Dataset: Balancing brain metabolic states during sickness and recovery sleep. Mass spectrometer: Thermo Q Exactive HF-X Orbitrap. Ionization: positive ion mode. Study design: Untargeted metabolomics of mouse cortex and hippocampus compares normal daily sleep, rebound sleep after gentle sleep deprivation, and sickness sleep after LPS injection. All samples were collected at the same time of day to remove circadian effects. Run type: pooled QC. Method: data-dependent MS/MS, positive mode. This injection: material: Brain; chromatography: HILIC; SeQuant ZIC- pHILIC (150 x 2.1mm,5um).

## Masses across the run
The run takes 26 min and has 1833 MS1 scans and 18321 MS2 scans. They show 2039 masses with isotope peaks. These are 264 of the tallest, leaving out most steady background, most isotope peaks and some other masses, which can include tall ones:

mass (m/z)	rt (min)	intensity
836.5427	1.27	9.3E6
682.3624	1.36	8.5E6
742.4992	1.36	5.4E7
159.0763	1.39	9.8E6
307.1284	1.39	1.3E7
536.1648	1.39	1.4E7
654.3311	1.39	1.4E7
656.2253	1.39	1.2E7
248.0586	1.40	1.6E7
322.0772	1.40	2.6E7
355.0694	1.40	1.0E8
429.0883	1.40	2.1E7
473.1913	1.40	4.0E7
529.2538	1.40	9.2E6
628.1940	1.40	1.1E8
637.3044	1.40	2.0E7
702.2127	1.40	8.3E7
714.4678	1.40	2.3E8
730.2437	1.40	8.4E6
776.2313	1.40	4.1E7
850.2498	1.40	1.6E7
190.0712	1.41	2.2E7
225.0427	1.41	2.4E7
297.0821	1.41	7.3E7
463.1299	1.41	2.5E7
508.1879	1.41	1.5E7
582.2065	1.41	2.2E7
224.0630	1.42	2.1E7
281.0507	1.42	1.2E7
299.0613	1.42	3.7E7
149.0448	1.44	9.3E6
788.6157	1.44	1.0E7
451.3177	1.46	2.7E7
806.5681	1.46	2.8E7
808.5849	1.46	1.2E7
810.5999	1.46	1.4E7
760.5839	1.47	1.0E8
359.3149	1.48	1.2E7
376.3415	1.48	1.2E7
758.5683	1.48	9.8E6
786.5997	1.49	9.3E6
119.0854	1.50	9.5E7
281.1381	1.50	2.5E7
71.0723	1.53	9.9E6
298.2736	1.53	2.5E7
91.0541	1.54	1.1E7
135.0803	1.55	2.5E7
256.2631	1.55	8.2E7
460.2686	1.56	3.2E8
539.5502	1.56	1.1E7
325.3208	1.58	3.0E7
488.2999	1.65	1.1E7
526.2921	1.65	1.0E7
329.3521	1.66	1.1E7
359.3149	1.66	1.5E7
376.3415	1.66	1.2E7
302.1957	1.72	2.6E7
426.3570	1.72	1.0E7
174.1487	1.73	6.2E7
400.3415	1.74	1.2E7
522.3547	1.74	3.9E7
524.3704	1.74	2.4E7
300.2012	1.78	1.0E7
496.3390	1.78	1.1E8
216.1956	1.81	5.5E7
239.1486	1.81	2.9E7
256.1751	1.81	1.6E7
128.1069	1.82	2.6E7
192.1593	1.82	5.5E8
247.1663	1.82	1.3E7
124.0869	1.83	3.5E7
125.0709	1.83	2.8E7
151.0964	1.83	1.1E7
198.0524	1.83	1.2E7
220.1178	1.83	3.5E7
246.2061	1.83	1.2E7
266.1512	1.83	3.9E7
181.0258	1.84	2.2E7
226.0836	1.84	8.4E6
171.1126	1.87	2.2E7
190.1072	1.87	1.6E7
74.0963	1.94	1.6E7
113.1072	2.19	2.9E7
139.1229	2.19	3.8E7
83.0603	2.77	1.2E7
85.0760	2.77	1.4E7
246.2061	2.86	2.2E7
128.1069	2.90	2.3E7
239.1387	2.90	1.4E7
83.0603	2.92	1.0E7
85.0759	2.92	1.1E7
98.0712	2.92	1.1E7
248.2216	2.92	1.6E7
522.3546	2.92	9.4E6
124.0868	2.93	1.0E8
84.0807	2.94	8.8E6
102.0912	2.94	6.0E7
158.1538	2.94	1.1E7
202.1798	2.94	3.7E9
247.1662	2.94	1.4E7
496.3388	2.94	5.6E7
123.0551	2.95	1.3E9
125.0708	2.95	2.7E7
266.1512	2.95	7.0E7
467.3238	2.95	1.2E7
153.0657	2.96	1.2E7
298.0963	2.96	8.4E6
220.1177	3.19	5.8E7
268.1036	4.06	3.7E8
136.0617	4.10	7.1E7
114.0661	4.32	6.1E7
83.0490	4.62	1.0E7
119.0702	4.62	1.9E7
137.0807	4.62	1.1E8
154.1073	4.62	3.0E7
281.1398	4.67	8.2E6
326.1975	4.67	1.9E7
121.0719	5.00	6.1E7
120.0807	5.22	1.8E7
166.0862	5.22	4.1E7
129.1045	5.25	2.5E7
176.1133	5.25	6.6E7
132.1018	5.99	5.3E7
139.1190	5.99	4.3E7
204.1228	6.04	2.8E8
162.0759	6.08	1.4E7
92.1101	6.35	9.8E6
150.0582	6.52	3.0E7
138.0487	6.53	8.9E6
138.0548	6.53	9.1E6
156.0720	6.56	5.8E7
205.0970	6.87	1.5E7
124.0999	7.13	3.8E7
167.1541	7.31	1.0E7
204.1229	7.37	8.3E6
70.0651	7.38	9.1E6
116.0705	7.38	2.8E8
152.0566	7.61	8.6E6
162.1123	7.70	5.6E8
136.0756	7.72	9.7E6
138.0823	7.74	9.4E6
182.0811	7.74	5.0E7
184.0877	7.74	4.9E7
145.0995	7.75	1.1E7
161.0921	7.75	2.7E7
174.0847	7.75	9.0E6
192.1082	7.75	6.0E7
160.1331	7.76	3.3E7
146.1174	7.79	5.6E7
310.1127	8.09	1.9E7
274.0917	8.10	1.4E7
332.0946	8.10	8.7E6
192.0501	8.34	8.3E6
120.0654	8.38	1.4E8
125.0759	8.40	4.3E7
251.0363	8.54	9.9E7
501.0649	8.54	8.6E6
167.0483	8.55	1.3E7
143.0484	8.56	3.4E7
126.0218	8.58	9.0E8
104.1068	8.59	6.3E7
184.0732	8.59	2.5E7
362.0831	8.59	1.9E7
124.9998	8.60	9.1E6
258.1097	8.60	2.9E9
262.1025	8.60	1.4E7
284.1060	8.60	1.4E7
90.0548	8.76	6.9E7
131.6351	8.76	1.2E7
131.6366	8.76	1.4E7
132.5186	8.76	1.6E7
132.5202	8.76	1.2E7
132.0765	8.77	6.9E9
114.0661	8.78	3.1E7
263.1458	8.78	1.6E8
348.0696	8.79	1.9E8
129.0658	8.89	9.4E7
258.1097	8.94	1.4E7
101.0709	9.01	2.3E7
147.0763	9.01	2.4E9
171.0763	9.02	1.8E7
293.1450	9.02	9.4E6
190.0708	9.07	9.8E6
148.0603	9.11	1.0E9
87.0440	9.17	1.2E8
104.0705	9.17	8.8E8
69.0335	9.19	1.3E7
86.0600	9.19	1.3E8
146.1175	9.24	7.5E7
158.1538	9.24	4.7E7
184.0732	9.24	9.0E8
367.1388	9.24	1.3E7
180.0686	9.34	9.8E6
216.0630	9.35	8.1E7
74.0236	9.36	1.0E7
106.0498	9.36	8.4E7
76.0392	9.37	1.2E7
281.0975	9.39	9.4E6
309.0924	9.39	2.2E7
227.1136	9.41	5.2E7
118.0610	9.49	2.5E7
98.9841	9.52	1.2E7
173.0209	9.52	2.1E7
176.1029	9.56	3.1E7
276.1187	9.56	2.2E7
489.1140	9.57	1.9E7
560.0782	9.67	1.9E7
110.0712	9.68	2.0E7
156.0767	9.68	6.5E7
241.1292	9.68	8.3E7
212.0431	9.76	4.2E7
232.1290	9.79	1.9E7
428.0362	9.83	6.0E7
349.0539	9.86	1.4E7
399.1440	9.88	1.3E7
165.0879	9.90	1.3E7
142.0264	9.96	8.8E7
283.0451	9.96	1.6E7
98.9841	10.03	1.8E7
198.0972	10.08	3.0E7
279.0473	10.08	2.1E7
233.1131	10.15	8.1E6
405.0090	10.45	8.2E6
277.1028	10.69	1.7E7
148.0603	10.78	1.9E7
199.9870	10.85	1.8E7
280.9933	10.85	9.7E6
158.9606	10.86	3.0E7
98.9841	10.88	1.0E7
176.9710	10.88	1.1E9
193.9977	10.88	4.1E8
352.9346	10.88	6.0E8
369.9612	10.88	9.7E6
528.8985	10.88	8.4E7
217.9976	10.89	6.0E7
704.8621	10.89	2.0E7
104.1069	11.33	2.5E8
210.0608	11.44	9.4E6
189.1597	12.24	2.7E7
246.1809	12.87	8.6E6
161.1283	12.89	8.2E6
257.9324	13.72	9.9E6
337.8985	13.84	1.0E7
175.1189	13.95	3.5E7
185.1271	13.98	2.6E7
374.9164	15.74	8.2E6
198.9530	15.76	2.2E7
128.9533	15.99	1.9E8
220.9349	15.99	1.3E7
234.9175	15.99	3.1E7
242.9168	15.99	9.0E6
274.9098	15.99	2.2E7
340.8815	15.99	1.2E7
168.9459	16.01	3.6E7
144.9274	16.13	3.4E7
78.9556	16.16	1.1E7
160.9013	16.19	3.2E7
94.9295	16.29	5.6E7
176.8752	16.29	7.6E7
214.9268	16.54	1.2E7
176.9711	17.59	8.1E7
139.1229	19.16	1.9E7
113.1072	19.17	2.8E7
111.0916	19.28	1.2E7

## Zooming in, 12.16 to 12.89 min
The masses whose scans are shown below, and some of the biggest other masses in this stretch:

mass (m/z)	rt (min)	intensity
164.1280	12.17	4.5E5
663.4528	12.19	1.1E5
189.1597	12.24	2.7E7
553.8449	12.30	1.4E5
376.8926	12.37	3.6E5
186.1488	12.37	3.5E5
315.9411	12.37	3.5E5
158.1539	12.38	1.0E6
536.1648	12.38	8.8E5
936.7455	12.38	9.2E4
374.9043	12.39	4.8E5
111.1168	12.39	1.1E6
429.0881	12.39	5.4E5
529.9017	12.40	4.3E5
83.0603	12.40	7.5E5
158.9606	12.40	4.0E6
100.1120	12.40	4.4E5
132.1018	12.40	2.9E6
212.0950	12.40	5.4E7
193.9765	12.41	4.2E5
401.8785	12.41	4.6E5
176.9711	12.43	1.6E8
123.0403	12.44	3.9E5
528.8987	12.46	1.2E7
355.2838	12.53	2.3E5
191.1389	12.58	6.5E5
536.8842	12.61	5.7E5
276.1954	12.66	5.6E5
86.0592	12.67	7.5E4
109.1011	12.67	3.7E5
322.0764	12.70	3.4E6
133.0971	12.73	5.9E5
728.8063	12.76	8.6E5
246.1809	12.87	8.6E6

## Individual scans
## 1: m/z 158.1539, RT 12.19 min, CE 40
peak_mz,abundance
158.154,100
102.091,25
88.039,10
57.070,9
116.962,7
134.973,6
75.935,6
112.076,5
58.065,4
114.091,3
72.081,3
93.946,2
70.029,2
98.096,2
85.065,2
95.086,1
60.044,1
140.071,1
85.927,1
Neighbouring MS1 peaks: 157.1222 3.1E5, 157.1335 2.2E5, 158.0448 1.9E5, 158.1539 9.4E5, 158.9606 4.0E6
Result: The ion is C9H20NO+.
Peak assignments:
- m/z 57.070 C4H9+ (loss of C5H11NO)
- m/z 58.065 C3H8N+ (loss of C6H12O)
- m/z 60.044 C2H6NO+ (loss of C7H14)
- m/z 72.081 C4H10N+ (loss of C5H10O)
- m/z 85.065 C5H9O+ (loss of C4H11N)
- m/z 95.086 C7H11+
- m/z 98.096 C6H12N+ (loss of C3H8O)
- m/z 102.091 C5H12NO+ (loss of C4H8)
- m/z 114.091 C6H12NO+ (loss of C3H8)
- m/z 158.154 C9H20NO+ (precursor)

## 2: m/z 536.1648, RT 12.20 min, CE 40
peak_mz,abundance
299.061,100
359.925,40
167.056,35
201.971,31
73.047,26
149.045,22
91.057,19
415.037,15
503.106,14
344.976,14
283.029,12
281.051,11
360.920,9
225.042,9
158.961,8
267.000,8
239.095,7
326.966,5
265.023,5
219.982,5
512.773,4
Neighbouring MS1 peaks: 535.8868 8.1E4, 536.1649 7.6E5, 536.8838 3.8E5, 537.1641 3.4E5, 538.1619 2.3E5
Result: Fragments with one fitting formula: 167.056 C6H7N4O2+, 149.045 C6H5N4O+.

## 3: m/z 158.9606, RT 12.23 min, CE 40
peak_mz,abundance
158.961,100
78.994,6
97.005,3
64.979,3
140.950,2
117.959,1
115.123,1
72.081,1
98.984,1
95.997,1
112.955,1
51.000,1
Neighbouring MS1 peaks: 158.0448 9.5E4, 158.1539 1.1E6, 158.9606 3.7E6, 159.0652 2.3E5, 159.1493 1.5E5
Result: The ion is CH5O5P2+. A better scan would help confirm this.
Peak assignments:
- m/z 112.955 H3O3P2+ (loss of CH2O2)
- m/z 140.950 CH3O4P2+ (loss of H2O)
- m/z 158.961 CH5O5P2+ (precursor)

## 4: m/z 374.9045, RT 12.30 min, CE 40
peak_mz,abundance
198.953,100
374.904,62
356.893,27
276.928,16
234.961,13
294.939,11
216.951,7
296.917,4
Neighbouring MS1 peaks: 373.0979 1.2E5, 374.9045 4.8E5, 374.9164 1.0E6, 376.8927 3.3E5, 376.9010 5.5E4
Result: Likely inorganic or metal-containing ion. The spectrum may be mixed.

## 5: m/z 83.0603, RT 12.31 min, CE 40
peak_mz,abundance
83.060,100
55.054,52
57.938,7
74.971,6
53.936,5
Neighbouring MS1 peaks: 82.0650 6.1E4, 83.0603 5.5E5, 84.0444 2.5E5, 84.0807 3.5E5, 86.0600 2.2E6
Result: The ion is C4H7N2+.

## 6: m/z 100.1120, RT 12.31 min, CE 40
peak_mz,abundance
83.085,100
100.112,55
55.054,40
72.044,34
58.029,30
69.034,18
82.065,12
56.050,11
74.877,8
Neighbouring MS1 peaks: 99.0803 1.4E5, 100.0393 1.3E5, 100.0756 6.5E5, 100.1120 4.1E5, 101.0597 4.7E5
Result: [M+H]+, C6H13N, NC1CCCCC1, Cyclohexylamine [level 2].
Peak assignments:
- m/z 55.054 C4H7+ (loss of C2H7N)
- m/z 83.085 C6H11+ (loss of NH3)
- m/z 100.112 C6H14N+ (precursor)

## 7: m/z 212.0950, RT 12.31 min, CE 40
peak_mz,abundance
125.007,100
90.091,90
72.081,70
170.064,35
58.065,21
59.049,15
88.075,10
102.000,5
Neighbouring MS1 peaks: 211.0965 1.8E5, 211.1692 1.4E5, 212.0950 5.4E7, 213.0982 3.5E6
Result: Likely formula C7H17NO4S ([M+H]+, ion C7H18NO4S+).
Ranked candidates for C7H17NO4S [M+H]+:
- C[N+](C)(CCO)CCCS(=O)(=O)[O-]: 0.34
- CCN(CCO)CCCS(=O)(=O)O (in silico): 0.04
- something else: 0.62
Peak assignments:
- m/z 58.065 C3H8N+ (loss of C4H10O4S)
- m/z 59.049 C3H7O+ (loss of C4H11NO3S)
- m/z 72.081 C4H10N+ (loss of C3H8O4S)
- m/z 88.075 C4H10NO+ (loss of C3H8O3S)
- m/z 90.091 C4H12NO+ (loss of C3H6O3S)
- m/z 102.000 C3H4NOS+

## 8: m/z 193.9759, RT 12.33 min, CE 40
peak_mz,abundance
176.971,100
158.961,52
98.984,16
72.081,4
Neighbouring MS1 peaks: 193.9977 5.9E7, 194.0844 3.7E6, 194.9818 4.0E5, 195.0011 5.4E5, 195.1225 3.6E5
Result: Likely inorganic or metal-containing ion. The spectrum may be mixed.

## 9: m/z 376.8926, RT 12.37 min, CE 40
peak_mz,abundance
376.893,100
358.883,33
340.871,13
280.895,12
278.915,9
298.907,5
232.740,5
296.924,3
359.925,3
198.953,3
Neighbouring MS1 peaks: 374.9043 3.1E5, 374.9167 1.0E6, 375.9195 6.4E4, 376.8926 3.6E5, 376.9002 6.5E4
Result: Likely inorganic or metal-containing ion.

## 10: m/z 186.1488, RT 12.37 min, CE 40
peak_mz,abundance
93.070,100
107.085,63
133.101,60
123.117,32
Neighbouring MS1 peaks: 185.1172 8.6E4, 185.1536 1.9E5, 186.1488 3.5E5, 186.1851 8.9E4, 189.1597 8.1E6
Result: The ion is C10H20NO2+.
Peak assignments:
- m/z 93.070 C7H9+
- m/z 107.085 C8H11+
- m/z 123.117 C9H15+ (loss of CH5NO2)
- m/z 133.101 C10H13+ (loss of 2 H2O + NH3)

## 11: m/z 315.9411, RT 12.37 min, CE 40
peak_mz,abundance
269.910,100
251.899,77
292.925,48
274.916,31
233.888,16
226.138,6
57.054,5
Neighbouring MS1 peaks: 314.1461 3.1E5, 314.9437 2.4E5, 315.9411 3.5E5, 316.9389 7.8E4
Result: Likely inorganic or metal-containing ion.

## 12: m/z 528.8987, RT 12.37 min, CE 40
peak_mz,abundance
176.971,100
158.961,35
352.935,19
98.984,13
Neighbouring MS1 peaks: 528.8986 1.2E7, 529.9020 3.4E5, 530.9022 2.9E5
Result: Likely inorganic or metal-containing ion.

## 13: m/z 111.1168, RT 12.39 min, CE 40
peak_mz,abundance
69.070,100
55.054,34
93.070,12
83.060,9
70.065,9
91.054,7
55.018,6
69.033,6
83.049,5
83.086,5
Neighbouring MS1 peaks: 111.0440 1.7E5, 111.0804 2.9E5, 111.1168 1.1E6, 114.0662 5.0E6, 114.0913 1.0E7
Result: The ion is C8H15+.
Peak assignments:
- m/z 55.054 C4H7+ (loss of C4H8)
- m/z 69.070 C5H9+ (loss of C3H6)
- m/z 83.086 C6H11+ (loss of C2H4)

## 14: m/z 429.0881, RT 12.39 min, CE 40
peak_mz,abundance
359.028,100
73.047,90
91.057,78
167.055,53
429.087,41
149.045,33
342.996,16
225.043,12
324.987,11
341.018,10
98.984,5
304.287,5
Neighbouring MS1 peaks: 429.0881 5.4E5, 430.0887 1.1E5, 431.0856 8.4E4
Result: Likely siloxane background ion.

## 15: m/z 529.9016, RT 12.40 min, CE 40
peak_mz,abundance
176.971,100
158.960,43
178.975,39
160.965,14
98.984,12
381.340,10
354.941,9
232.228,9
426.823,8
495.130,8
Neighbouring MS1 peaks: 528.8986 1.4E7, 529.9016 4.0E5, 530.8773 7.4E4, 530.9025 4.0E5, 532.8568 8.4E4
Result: Likely inorganic or metal-containing ion.

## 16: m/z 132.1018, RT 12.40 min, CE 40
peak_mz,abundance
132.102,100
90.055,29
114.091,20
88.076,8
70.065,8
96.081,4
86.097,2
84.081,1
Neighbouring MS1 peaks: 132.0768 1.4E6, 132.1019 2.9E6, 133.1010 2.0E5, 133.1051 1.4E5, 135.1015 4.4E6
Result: Tentatively 4-(2-Hydroxyethyl)morpholine, OCCN1CCOCC1 or a related isomer (C6H13NO2, [M+H]+).
Peak assignments:
- m/z 70.065 C4H8N+ (loss of C2H6O2)
- m/z 84.081 C5H10N+ (loss of CH4O2)
- m/z 86.097 C5H12N+ (loss of CH2O2)
- m/z 88.076 C4H10NO+ (loss of C2H4O)
- m/z 90.055 C3H8NO2+ (loss of C3H6)
- m/z 96.081 C6H10N+ (loss of 2 H2O)
- m/z 114.091 C6H12NO+ (loss of H2O)
- m/z 132.102 C6H14NO2+ (precursor)

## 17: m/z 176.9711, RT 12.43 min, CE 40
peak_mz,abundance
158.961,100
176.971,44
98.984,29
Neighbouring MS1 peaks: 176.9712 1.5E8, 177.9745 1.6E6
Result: [M+H]+ of CH6O6P2; best candidate, uncertain: Medronic acid, O=P(O)(O)CP(=O)(O)O. Likely class: Organic phosphonic acids and derivatives.
Ranked candidates for CH6O6P2 [M+H]+:
- Medronic acid, O=P(O)(O)CP(=O)(O)O: 0.51
- something else: 0.49
Peak assignments:
- m/z 158.961 CH5O5P2+ (loss of H2O)
- m/z 176.971 CH7O6P2+ (precursor)

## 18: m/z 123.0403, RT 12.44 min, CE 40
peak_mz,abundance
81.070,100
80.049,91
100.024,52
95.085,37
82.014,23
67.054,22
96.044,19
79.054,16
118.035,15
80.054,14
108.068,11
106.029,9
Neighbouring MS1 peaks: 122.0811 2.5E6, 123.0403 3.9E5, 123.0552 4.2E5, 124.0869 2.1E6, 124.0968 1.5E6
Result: Fragments with one fitting formula: 67.054 C5H7+. The spectrum may be mixed.

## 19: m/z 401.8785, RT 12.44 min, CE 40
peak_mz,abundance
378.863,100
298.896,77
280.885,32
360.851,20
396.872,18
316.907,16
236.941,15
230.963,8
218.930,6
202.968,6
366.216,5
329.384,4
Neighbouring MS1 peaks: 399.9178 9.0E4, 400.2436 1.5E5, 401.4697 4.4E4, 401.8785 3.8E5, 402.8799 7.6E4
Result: Likely inorganic or metal-containing ion.

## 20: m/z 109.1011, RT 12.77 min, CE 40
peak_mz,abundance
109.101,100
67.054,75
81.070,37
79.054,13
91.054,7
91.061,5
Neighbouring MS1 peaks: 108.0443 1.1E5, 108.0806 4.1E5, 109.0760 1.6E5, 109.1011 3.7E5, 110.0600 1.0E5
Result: The ion is C8H13+.
Peak assignments:
- m/z 67.054 C5H7+ (loss of C3H6)
- m/z 79.054 C6H7+ (loss of C2H6)
- m/z 81.070 C6H9+ (loss of C2H4)
- m/z 109.101 C8H13+ (precursor)

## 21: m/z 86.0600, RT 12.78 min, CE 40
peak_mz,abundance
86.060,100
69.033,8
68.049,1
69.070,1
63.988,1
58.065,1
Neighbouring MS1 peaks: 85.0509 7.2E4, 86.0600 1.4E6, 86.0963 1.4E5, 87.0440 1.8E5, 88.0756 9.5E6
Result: The ion is C4H8NO+.
Peak assignments:
- m/z 58.065 C3H8N+ (loss of CO)
- m/z 68.049 C4H6N+ (loss of H2O)
- m/z 69.033 C4H5O+ (loss of NH3)
- m/z 86.060 C4H8NO+ (precursor)

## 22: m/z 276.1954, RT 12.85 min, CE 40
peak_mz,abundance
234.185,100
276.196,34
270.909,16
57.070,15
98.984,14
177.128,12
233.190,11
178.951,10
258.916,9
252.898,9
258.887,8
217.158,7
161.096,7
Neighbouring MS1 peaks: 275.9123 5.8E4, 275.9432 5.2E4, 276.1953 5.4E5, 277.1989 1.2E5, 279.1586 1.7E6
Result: The ion is C17H26NO2+.
Peak assignments:
- m/z 57.070 C4H9+
- m/z 161.096 C11H13O+ (loss of C6H13NO)
- m/z 177.128 C12H17O+ (loss of C5H9NO)
- m/z 217.158 C15H21O+ (loss of C2H5NO)
- m/z 233.190 C16H25O+ (loss of HNCO)
- m/z 234.185 C15H24NO+ (loss of C2H2O)
- m/z 276.196 C17H26NO2+ (precursor)

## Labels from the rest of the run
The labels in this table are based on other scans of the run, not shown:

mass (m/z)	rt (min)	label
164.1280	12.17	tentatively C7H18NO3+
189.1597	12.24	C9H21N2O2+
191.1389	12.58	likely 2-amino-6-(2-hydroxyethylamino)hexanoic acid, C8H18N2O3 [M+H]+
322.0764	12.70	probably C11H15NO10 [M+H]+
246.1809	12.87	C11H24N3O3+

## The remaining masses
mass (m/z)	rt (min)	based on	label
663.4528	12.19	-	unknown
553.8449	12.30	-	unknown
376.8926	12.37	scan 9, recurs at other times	probably an inorganic or metal-containing ion (perhaps background, or a peak's tail)
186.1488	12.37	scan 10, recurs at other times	C10H20NO2+ (perhaps background, or a peak's tail)
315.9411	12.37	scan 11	probably an inorganic or metal-containing ion
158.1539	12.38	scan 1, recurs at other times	C9H20NO+ (perhaps background, or a peak's tail)
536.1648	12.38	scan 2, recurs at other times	unknown (perhaps background, or a peak's tail)
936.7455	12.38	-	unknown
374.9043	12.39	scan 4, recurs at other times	probably an inorganic or metal-containing ion (perhaps background, or a peak's tail)
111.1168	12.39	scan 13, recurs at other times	C8H15+ (perhaps background, or a peak's tail)
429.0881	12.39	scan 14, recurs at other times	probably a siloxane background ion (perhaps background, or a peak's tail)
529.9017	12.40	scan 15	probably an inorganic or metal-containing ion
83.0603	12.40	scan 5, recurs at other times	probably C4H7N2+ (perhaps background, or a peak's tail)
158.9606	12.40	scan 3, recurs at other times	probably CH5O5P2+ (perhaps background, or a peak's tail)
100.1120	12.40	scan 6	putatively Cyclohexylamine, C6H13N [M+H]+, usually a lab contaminant
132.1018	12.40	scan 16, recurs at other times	tentatively 4-(2-Hydroxyethyl)morpholine or an isomer, C6H13NO2 [M+H]+, usually a lab contaminant (perhaps background, or a peak's tail)
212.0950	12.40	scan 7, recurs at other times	probably C7H17NO4S [M+H]+ (perhaps background, or a peak's tail)
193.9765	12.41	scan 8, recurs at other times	probably an inorganic or metal-containing ion (perhaps background, or a peak's tail)
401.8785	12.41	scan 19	probably an inorganic or metal-containing ion
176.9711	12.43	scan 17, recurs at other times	tentatively Medronic acid, CH6O6P2 [M+H]+ (perhaps background, or a peak's tail)
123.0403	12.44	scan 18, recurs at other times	unknown (perhaps background, or a peak's tail)
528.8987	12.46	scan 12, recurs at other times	probably an inorganic or metal-containing ion (perhaps background, or a peak's tail)
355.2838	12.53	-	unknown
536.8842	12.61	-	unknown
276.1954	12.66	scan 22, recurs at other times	C17H26NO2+ (perhaps background, or a peak's tail)
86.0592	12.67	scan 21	C4H8NO+
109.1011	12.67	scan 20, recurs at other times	C8H13+ (perhaps background, or a peak's tail)
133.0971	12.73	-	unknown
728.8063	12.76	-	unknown